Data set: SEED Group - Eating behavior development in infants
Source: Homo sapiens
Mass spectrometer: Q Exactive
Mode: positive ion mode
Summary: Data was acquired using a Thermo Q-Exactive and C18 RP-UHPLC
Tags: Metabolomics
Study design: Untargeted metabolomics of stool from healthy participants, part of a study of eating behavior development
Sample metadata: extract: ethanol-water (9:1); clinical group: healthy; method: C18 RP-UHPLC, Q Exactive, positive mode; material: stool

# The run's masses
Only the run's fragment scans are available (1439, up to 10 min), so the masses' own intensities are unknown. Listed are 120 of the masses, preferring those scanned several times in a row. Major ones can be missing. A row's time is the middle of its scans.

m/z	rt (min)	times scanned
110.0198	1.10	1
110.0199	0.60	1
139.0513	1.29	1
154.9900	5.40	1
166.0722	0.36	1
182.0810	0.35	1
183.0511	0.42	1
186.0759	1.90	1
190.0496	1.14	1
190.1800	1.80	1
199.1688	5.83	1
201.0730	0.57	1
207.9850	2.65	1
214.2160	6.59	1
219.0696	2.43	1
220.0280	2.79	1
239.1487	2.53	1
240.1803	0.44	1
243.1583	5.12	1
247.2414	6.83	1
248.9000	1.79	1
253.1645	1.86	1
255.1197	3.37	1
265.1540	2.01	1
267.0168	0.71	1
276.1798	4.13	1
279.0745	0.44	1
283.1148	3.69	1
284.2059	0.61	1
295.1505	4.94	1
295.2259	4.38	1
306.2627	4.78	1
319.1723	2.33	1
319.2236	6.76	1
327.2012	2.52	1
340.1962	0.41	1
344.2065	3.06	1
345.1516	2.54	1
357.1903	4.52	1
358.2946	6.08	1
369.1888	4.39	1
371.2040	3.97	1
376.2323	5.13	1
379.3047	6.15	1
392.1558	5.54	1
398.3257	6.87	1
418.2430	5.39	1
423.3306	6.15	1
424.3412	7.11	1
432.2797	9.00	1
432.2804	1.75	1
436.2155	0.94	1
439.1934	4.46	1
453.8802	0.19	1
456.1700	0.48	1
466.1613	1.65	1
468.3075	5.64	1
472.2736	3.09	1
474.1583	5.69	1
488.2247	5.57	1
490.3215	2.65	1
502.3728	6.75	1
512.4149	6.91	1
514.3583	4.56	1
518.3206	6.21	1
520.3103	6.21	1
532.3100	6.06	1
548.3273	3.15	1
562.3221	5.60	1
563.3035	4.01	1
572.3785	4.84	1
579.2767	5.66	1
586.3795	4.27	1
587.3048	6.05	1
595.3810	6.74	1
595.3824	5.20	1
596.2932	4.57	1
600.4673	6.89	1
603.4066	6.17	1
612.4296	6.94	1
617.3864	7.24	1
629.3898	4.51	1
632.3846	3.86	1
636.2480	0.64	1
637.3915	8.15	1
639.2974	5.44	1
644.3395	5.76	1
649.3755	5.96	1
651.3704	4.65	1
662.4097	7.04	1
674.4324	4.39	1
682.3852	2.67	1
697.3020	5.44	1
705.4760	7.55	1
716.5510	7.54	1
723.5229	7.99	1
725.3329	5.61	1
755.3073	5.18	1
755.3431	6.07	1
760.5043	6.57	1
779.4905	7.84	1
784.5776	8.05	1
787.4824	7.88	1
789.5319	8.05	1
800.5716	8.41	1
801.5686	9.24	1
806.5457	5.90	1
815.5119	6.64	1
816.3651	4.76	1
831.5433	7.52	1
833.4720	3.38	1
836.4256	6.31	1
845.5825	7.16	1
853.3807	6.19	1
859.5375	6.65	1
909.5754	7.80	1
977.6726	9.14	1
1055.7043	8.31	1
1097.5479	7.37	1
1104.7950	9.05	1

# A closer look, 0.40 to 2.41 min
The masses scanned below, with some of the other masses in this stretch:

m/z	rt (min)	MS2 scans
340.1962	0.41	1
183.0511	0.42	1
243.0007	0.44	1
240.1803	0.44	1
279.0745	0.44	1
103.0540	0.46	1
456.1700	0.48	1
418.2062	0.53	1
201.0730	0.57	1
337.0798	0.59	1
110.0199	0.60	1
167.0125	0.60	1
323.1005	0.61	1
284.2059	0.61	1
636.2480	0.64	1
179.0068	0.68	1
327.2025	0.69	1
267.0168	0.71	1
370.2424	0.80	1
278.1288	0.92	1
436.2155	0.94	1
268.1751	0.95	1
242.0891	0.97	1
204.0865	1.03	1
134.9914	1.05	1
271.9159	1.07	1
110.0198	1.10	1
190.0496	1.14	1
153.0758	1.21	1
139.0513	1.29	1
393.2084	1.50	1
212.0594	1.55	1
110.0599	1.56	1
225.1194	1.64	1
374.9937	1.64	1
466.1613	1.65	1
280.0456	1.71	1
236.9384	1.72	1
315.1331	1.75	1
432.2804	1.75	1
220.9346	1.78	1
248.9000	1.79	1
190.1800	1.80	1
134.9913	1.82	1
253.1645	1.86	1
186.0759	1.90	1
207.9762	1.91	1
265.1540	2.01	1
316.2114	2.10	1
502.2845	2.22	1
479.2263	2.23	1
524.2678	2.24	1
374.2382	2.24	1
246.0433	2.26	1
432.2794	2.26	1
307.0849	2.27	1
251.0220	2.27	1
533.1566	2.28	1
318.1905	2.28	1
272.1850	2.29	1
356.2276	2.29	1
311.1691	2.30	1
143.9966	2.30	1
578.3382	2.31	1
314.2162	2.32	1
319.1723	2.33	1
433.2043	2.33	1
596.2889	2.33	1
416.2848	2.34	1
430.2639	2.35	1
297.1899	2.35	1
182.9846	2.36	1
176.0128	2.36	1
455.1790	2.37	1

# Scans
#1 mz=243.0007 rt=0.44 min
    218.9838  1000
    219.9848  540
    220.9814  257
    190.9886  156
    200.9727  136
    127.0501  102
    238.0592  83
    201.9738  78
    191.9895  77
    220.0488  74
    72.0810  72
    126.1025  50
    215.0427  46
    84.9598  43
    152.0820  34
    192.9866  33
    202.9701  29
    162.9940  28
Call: Reads as inorganic or metal-containing ion.

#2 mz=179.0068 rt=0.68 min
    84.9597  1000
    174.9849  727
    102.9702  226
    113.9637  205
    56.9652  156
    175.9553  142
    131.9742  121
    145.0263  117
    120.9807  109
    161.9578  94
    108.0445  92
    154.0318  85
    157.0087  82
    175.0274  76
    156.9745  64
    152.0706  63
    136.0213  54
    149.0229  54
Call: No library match. Formula: undetermined.

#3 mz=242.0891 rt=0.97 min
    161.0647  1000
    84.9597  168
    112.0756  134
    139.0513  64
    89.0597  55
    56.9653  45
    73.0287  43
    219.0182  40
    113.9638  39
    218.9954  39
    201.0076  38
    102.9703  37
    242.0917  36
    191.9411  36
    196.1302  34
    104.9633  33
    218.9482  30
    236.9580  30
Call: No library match. Formula: undetermined. Small ions: 112.0756 C6H10NO+, 89.0597 C4H9O2+.

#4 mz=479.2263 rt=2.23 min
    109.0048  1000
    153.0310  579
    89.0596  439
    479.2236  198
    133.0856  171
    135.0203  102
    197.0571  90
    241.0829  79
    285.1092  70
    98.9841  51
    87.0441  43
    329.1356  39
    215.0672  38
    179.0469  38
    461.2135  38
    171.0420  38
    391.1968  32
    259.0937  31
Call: C18H40O12P+; most likely C18H39O12P as [M+H]+. No structure assigned. Class: Organic phosphonic acids and derivatives.
Structure candidates for C18H39O12P [M+H]+, most likely first:
O=P(O)(O)CCOCCOCCOCCOCCOCCOCCOCCOCCO (in silico): 0.16
tris[2-[2-(2-hydroxyethoxy)ethoxy]ethyl] phosphite, OCCOCCOCCOP(OCCOCCOCCO)OCCOCCOCCO: 0.10
other: 0.74
Peak formulas, by exact mass:
87.0441 = C4H7O2+
89.0596 = C4H9O2+
98.9841 = H4O4P+
109.0048 = C2H6O3P+
135.0203 = C4H8O3P+
153.0310 = C4H10O4P+
197.0571 = C6H14O5P+
241.0829 = C8H18O6P+
285.1092 = C10H22O7P+
479.2236 = precursor

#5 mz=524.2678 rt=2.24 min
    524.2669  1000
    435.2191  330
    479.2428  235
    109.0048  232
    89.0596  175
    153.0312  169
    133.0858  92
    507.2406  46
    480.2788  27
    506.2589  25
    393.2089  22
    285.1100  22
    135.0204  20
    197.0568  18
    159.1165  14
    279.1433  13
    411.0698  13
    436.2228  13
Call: Tentative composition C21H43NNaO12+. This ion alone may not settle the call.
Peak formulas, by exact mass:
89.0596 = C4H9O2+
159.1165 = C12H15+
279.1433 = C12H23O7+
393.2089 = C16H34NaO9+
435.2191 = C18H36NaO10+ (C3H7NO2 lost)
480.2788 = C20H43NNaO10+ (CO2 lost)
506.2589 = C21H41NNaO11+ (H2O lost)
507.2406 = C21H40NaO12+ (NH3 lost)
524.2669 = precursor

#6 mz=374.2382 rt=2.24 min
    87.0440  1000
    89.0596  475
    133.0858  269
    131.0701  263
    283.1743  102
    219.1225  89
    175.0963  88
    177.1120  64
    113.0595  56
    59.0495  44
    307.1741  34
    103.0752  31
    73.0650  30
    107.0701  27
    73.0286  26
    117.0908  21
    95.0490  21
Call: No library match. Formula: undetermined. Losses from the precursor: C3H9NO2 to 283.1743. Small ions: 131.0701 C6H11O3+, 113.0595 C6H9O2+, 89.0596 C4H9O2+, 87.0440 C4H7O2+. Often a marker: 89.0596 (polyethylene glycol unit); isomers are possible.

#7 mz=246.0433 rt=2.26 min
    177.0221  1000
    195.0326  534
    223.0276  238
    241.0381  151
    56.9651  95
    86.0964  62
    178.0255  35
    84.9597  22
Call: Probably not a sample metabolite as such: calcium adduct ion, CaC11H12NO3+.

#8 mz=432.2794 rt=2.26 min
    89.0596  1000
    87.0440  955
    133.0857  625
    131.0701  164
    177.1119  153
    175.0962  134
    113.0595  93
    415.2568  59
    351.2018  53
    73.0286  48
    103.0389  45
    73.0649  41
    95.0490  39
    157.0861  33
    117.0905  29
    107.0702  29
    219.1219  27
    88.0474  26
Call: [M+NH4]+ of C18H38O10, probably Nonaethylene glycol, OCCOCCOCCOCCOCCOCCOCCOCCOCCO. Class: Organooxygen compounds.
Structure candidates for C18H38O10 [M+NH4]+, most likely first:
Nonaethylene glycol, OCCOCCOCCOCCOCCOCCOCCOCCOCCO: 0.77
other: 0.23
Peak formulas, by exact mass:
73.0286 = C3H5O2+
73.0649 = C4H9O+
87.0440 = C4H7O2+
89.0596 = C4H9O2+ (piece *CCOCCO)
103.0389 = C4H7O3+
113.0595 = C6H9O2+
131.0701 = C6H11O3+
175.0962 = C8H15O4+
177.1119 = C8H17O4+ (piece *CCOCCOCCOCCO)
351.2018 = C16H31O8+

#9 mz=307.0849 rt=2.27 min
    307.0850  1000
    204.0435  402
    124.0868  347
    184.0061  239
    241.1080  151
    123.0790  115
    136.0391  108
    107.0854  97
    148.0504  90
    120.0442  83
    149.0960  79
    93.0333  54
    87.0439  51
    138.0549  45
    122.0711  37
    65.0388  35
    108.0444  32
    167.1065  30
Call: [M+H]+ of C13H14N4O3S, probably Cc1cc(C)nc(NS(=O)(=O)c2ccc(NC=O)cc2)n1. Class: Benzene and substituted derivatives.
Structure candidates for C13H14N4O3S [M+H]+, most likely first:
Cc1cc(C)nc(NS(=O)(=O)c2ccc(NC=O)cc2)n1: 0.72
other: 0.28
Peak formulas, by exact mass:
65.0388 = C5H5+
87.0439 = C4H7O2+
93.0333 = C6H5O+
107.0854 = C8H11+
108.0444 = C6H6NO+
120.0442 = C7H6NO+ (piece *c1ccc(NC=O)cc1)
122.0711 = C6H8N3+ (piece *Nc1nc(C)cc(C)n1)
123.0790 = C6H9N3+•
124.0868 = C6H10N3+ (piece *Nc1nc(C)cc(C)n1)
136.0391 = C7H6NO2+
138.0549 = C7H8NO2+
148.0504 = C7H6N3O+
149.0960 = C10H13O+
184.0061 = C7H6NO3S+ (piece *S(=O)(=O)c1ccc(NC=O)cc1)
204.0435 = C6H10N3O3S+
241.1080 = C13H13N4O+ (H2O2S lost)
307.0850 = precursor

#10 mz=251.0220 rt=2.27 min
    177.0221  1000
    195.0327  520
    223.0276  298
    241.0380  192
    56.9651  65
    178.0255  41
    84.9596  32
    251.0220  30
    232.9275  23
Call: Probably not a sample metabolite as such: calcium adduct ion, CaC10H11O5+.

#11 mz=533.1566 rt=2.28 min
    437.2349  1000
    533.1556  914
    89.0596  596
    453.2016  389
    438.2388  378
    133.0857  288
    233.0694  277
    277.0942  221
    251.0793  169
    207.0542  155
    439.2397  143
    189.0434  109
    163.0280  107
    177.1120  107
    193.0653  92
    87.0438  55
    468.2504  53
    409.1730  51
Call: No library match. Formula: undetermined. Losses from the precursor: SO3 to 453.2016. Small ions: 89.0596 C4H9O2+, 87.0438 C4H7O2+. Often a marker: 89.0596 (polyethylene glycol unit); isomers are possible.

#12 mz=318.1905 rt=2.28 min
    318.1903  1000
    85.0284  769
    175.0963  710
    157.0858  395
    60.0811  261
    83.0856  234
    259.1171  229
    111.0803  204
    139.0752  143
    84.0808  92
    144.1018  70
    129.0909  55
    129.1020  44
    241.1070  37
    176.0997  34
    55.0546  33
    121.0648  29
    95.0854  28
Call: A weak lead: CAR 8:1;O2, C15H27NO6, [M+H]+.
Peak formulas, by exact mass:
55.0546 = C4H7+
60.0811 = C3H10N+
83.0856 = C6H11+
84.0808 = C5H10N+
85.0284 = C4H5O2+
111.0803 = C7H11O+
129.0909 = C7H13O2+
139.0752 = C8H11O2+
144.1018 = C7H14NO2+
157.0858 = C8H13O3+
175.0963 = C8H15O4+
241.1070 = C12H17O5+
259.1171 = C12H19O6+ (C3H9N lost)
318.1903 = precursor

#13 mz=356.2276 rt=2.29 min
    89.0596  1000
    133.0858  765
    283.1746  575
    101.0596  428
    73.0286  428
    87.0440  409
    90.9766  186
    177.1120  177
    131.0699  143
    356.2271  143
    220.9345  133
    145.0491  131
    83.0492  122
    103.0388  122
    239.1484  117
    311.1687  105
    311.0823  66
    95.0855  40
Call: Tentative composition C15H34NO8+. This ion alone may not settle the call.
Peak formulas, by exact mass:
73.0286 = C3H5O2+
83.0492 = C5H7O+
87.0440 = C4H7O2+
89.0596 = C4H9O2+
101.0596 = C5H9O2+
103.0388 = C4H7O3+
131.0699 = C6H11O3+
145.0491 = C6H9O4+
177.1120 = C8H17O4+
239.1484 = C10H23O6+
283.1746 = C12H27O7+ (C3H7NO lost)
311.1687 = C13H27O8+ (C2H7N lost)
356.2271 = precursor

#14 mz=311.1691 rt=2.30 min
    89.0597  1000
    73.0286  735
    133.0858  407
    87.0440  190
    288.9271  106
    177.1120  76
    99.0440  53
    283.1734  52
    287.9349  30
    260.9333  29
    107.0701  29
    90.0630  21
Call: [M+H]+ of C13H26O8, probably O=COCCOCCOCCOCCOCCOCCO. Class: Carboxylic acids and derivatives.
Structure candidates for C13H26O8 [M+H]+, most likely first:
O=COCCOCCOCCOCCOCCOCCO: 0.71
O=C(O)CCOCCOCCOCCOCCOCCO: 0.03
other: 0.26
Peak formulas, by exact mass:
73.0286 = C3H5O2+
87.0440 = C4H7O2+
89.0597 = C4H9O2+ (piece *CCOCCO)
99.0440 = C5H7O2+
177.1120 = C8H17O4+ (piece *CCOCCOCCOCCO)

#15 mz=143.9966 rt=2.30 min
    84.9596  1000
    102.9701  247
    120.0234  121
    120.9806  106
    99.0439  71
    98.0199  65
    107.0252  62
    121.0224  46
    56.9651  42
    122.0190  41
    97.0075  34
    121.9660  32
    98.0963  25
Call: Reads as inorganic or metal-containing ion.

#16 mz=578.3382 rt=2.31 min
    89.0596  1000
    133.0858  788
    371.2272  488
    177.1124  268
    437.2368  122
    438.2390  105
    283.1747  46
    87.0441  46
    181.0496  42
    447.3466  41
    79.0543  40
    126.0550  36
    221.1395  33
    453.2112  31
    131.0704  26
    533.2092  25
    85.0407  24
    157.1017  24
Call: C28H45N6O7+; most likely C28H44N6O7 as [M+H]+. No structure assigned. The selected precursor is its M+1 isotope peak.

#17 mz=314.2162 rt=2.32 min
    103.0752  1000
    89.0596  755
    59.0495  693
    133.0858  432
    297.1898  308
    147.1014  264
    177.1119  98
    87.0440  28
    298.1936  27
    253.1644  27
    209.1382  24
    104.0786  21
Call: [M+NH4]+ of C13H28O7, probably hexaethylene glycol monomethyl ether, COCCOCCOCCOCCOCCOCCO. Class: Organooxygen compounds.
Structure candidates for C13H28O7 [M+NH4]+, most likely first:
hexaethylene glycol monomethyl ether, COCCOCCOCCOCCOCCOCCO: 0.78
other: 0.22
Peak formulas, by exact mass:
59.0495 = C3H7O+
89.0596 = C4H9O2+
103.0752 = C5H11O2+ (piece *CCOCCOC)
147.1014 = C7H15O3+ (piece *CCOCCOCCOC)
297.1898 = C13H29O7+ (NH3 lost)

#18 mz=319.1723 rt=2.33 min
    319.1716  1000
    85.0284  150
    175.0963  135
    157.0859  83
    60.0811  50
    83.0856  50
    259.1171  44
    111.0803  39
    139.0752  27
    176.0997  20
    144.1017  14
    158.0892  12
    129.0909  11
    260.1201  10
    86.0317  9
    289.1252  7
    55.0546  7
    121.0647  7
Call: Elutes with scan 17, and together they fit one molecule, C13H28O7, as [M+NH4]+ there and [M+Na]+ here. Tentatively hexaethylene glycol monomethyl ether, COCCOCCOCCOCCOCCOCCO (C13H28O7, [M+Na]+). Class: Organooxygen compounds. This ion alone may not settle the call.
Peak formulas, by exact mass:
55.0546 = C4H7+
83.0856 = C6H11+
85.0284 = C4H5O2+
111.0803 = C7H11O+
121.0647 = C8H9O+
129.0909 = C7H13O2+
139.0752 = C8H11O2+
157.0859 = C8H13O3+
175.0963 = C8H15O4+
289.1252 = C11H22NaO7+ (C2H6 lost)
319.1716 = precursor

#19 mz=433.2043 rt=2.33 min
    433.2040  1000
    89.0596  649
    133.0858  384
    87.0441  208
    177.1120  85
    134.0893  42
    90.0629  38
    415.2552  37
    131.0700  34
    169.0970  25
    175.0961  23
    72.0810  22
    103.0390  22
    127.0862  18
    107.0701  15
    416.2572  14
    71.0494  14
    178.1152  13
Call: Tentative composition C18H34NaO10+. This ion alone may not settle the call.
Peak formulas, by exact mass:
87.0441 = C4H7O2+
89.0596 = C4H9O2+
131.0700 = C6H11O3+
177.1120 = C8H17O4+
433.2040 = precursor

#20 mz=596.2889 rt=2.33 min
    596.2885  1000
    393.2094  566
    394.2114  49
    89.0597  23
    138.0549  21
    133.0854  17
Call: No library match. Candidate ion formulas, none certain: C30H48NO7P2+, score 0.21. Losses from the precursor: C8H13NO5 to 393.2094.

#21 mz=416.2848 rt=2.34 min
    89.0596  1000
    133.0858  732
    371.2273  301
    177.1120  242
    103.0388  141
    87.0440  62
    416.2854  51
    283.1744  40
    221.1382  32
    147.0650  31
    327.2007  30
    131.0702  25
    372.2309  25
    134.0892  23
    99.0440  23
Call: C18H42NO9+; most likely C18H38O9 as [M+NH4]+. No structure assigned. Class: Organooxygen compounds.
Structure candidates for C18H38O9 [M+NH4]+, most likely first:
3,6,9,12,15,18,21,24-octaoxahexacosan-1-ol, CCOCCOCCOCCOCCOCCOCCOCCOCCO: 0.41
other: 0.59
Peak formulas, by exact mass:
87.0440 = C4H7O2+
89.0596 = C4H9O2+
103.0388 = C4H7O3+
177.1120 = C8H17O4+
283.1744 = C12H27O7+
371.2273 = C16H35O9+ (C2H7N lost)
416.2854 = precursor

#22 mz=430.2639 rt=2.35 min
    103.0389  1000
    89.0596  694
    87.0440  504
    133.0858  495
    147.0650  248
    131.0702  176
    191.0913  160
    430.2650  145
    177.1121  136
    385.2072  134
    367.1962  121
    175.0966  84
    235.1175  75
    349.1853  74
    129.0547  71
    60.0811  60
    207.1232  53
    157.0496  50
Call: Tentatively CCOC(=O)COCCOCCOCCOCCOCCOCCOCCO (C18H36O10, [M+NH4]+). Class: Carboxylic acids and derivatives.
Structure candidates for C18H36O10 [M+NH4]+, most likely first:
CCOC(=O)COCCOCCOCCOCCOCCOCCOCCO: 0.68
COC(=O)CCOCCOCCOCCOCCOCCOCCOCCO: 0.05
other: 0.27
Peak formulas, by exact mass:
87.0440 = C4H7O2+
89.0596 = C4H9O2+
103.0389 = C4H7O3+
129.0547 = C6H9O3+
131.0702 = C6H11O3+
147.0650 = C6H11O4+
157.0496 = C7H9O4+
175.0966 = C8H15O4+
177.1121 = C8H17O4+
191.0913 = C8H15O5+
207.1232 = C9H19O5+
235.1175 = C10H19O6+
349.1853 = C16H29O8+
367.1962 = C16H31O9+
385.2072 = C16H33O10+ (C2H7N lost)
430.2650 = precursor

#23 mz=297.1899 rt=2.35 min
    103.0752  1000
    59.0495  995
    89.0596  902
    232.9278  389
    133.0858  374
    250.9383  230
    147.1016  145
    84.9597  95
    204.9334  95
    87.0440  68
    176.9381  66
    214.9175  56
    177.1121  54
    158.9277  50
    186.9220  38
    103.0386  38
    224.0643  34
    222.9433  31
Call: Elutes with scan 17, and the two masses fit one molecule, C13H28O7, as [M+NH4]+ there and [M+H]+ here. Tentatively hexaethylene glycol monomethyl ether, COCCOCCOCCOCCOCCOCCO (C13H28O7, [M+H]+). Class: Organooxygen compounds.
Structure candidates for C13H28O7 [M+H]+, most likely first:
hexaethylene glycol monomethyl ether, COCCOCCOCCOCCOCCOCCO: 0.68
other: 0.32
Peak formulas, by exact mass:
59.0495 = C3H7O+
87.0440 = C4H7O2+
89.0596 = C4H9O2+
103.0752 = C5H11O2+
147.1016 = C7H15O3+
177.1121 = C8H17O4+

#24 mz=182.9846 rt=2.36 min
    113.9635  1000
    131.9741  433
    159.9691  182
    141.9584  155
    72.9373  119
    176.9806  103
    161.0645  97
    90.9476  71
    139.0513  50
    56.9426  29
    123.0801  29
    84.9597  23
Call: Reads as inorganic or metal-containing ion.

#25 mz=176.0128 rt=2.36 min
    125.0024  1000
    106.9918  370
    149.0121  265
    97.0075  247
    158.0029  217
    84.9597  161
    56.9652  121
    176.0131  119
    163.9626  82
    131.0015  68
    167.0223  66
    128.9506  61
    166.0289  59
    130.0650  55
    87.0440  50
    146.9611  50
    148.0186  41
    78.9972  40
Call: Probably not a sample metabolite as such: calcium adduct ion, CaC6H6N3O+.

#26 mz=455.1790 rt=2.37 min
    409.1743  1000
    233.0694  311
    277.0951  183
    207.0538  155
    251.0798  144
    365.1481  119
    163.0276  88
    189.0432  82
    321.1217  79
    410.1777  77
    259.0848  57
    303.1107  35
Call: Reads as metal adduct ion.

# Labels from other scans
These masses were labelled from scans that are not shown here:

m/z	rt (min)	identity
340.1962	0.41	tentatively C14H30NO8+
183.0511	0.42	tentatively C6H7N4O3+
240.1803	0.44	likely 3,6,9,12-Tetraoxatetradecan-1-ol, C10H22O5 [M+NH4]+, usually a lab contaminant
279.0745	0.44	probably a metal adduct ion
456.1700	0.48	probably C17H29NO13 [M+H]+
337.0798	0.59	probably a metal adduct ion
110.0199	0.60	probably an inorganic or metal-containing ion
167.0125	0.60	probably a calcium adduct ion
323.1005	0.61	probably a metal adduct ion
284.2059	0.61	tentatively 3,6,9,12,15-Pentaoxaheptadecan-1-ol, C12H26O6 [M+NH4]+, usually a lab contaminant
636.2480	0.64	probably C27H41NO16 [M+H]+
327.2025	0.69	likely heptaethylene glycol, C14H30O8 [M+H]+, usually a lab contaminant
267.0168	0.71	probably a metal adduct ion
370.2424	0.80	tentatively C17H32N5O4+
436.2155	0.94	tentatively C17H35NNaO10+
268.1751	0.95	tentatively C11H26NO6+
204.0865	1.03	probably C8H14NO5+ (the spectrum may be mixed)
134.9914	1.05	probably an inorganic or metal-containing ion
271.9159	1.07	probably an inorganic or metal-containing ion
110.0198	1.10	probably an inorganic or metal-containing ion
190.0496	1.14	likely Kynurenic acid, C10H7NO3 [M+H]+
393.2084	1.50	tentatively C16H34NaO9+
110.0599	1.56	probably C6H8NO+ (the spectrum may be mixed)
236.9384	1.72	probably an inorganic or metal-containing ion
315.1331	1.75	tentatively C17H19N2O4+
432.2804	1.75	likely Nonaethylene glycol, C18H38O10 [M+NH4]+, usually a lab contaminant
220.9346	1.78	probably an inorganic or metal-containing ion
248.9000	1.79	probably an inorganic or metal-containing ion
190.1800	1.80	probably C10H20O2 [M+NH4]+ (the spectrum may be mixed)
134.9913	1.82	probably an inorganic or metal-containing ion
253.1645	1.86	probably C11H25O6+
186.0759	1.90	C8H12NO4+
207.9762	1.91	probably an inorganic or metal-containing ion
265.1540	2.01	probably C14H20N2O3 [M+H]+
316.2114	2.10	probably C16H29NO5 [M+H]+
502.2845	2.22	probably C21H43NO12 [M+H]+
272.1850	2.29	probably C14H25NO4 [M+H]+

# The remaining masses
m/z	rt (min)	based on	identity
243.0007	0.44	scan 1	probably an inorganic or metal-containing ion
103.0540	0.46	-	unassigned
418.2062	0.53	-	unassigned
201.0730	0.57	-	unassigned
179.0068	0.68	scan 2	unassigned
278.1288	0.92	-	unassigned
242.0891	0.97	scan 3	unassigned
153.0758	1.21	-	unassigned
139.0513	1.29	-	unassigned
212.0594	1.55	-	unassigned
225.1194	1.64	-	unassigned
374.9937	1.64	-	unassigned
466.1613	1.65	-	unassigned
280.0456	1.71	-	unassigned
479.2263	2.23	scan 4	probably C18H39O12P [M+H]+
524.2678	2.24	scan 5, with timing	probably [M+Na]+ of the molecule that gives 502.2845 (C21H43NO12)
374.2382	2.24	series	probably a PEG-type polymer or detergent, one of a series 44.026 Da apart in neutral mass
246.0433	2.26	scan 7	probably a calcium adduct ion
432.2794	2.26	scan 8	likely Nonaethylene glycol, C18H38O10 [M+NH4]+, usually a lab contaminant
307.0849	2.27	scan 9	likely Cc1cc(C)nc(NS(=O)(=O)c2ccc(NC=O)cc2)n1, C13H14N4O3S [M+H]+
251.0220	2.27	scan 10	probably a calcium adduct ion
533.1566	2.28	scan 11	unassigned
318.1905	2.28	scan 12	tentatively CAR 8:1;O2, C15H27NO6 [M+H]+
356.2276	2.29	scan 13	tentatively C15H34NO8+, in a PEG-type series, so probably a contaminant
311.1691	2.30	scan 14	likely O=COCCOCCOCCOCCOCCOCCO, C13H26O8 [M+H]+, usually a lab contaminant
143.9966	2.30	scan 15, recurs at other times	probably an inorganic or metal-containing ion (perhaps background, or a peak's tail)
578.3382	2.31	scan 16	perhaps an isotope peak of C28H45N6O7+
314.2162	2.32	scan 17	likely hexaethylene glycol monomethyl ether, C13H28O7 [M+NH4]+, usually a lab contaminant
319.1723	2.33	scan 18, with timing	probably [M+Na]+ of the molecule that gives 314.2162 (likely hexaethylene glycol monomethyl ether), usually a lab contaminant
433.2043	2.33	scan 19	tentatively C18H34NaO10+
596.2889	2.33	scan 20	unassigned
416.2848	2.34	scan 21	probably C18H38O9 [M+NH4]+
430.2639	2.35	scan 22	tentatively CCOC(=O)COCCOCCOCCOCCOCCOCCOCCO, C18H36O10 [M+NH4]+, usually a lab contaminant
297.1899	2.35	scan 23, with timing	probably [M+H]+ of the molecule that gives 314.2162 (likely hexaethylene glycol monomethyl ether), usually a lab contaminant
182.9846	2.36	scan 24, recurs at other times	probably an inorganic or metal-containing ion (perhaps background, or a peak's tail)
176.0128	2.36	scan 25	probably a calcium adduct ion
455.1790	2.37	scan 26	probably a metal adduct ion

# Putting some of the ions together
- At 2.22 min, 2 masses probably come from one molecule, C21H43NO12: 502.2845 [M+H]+ and 524.2678 [M+Na]+.
- At 2.32 min, 3 masses probably come from one molecule, likely hexaethylene glycol monomethyl ether (C13H28O7), usually a lab contaminant: 314.2162 [M+NH4]+, 297.1899 [M+H]+ and 319.1723 [M+Na]+.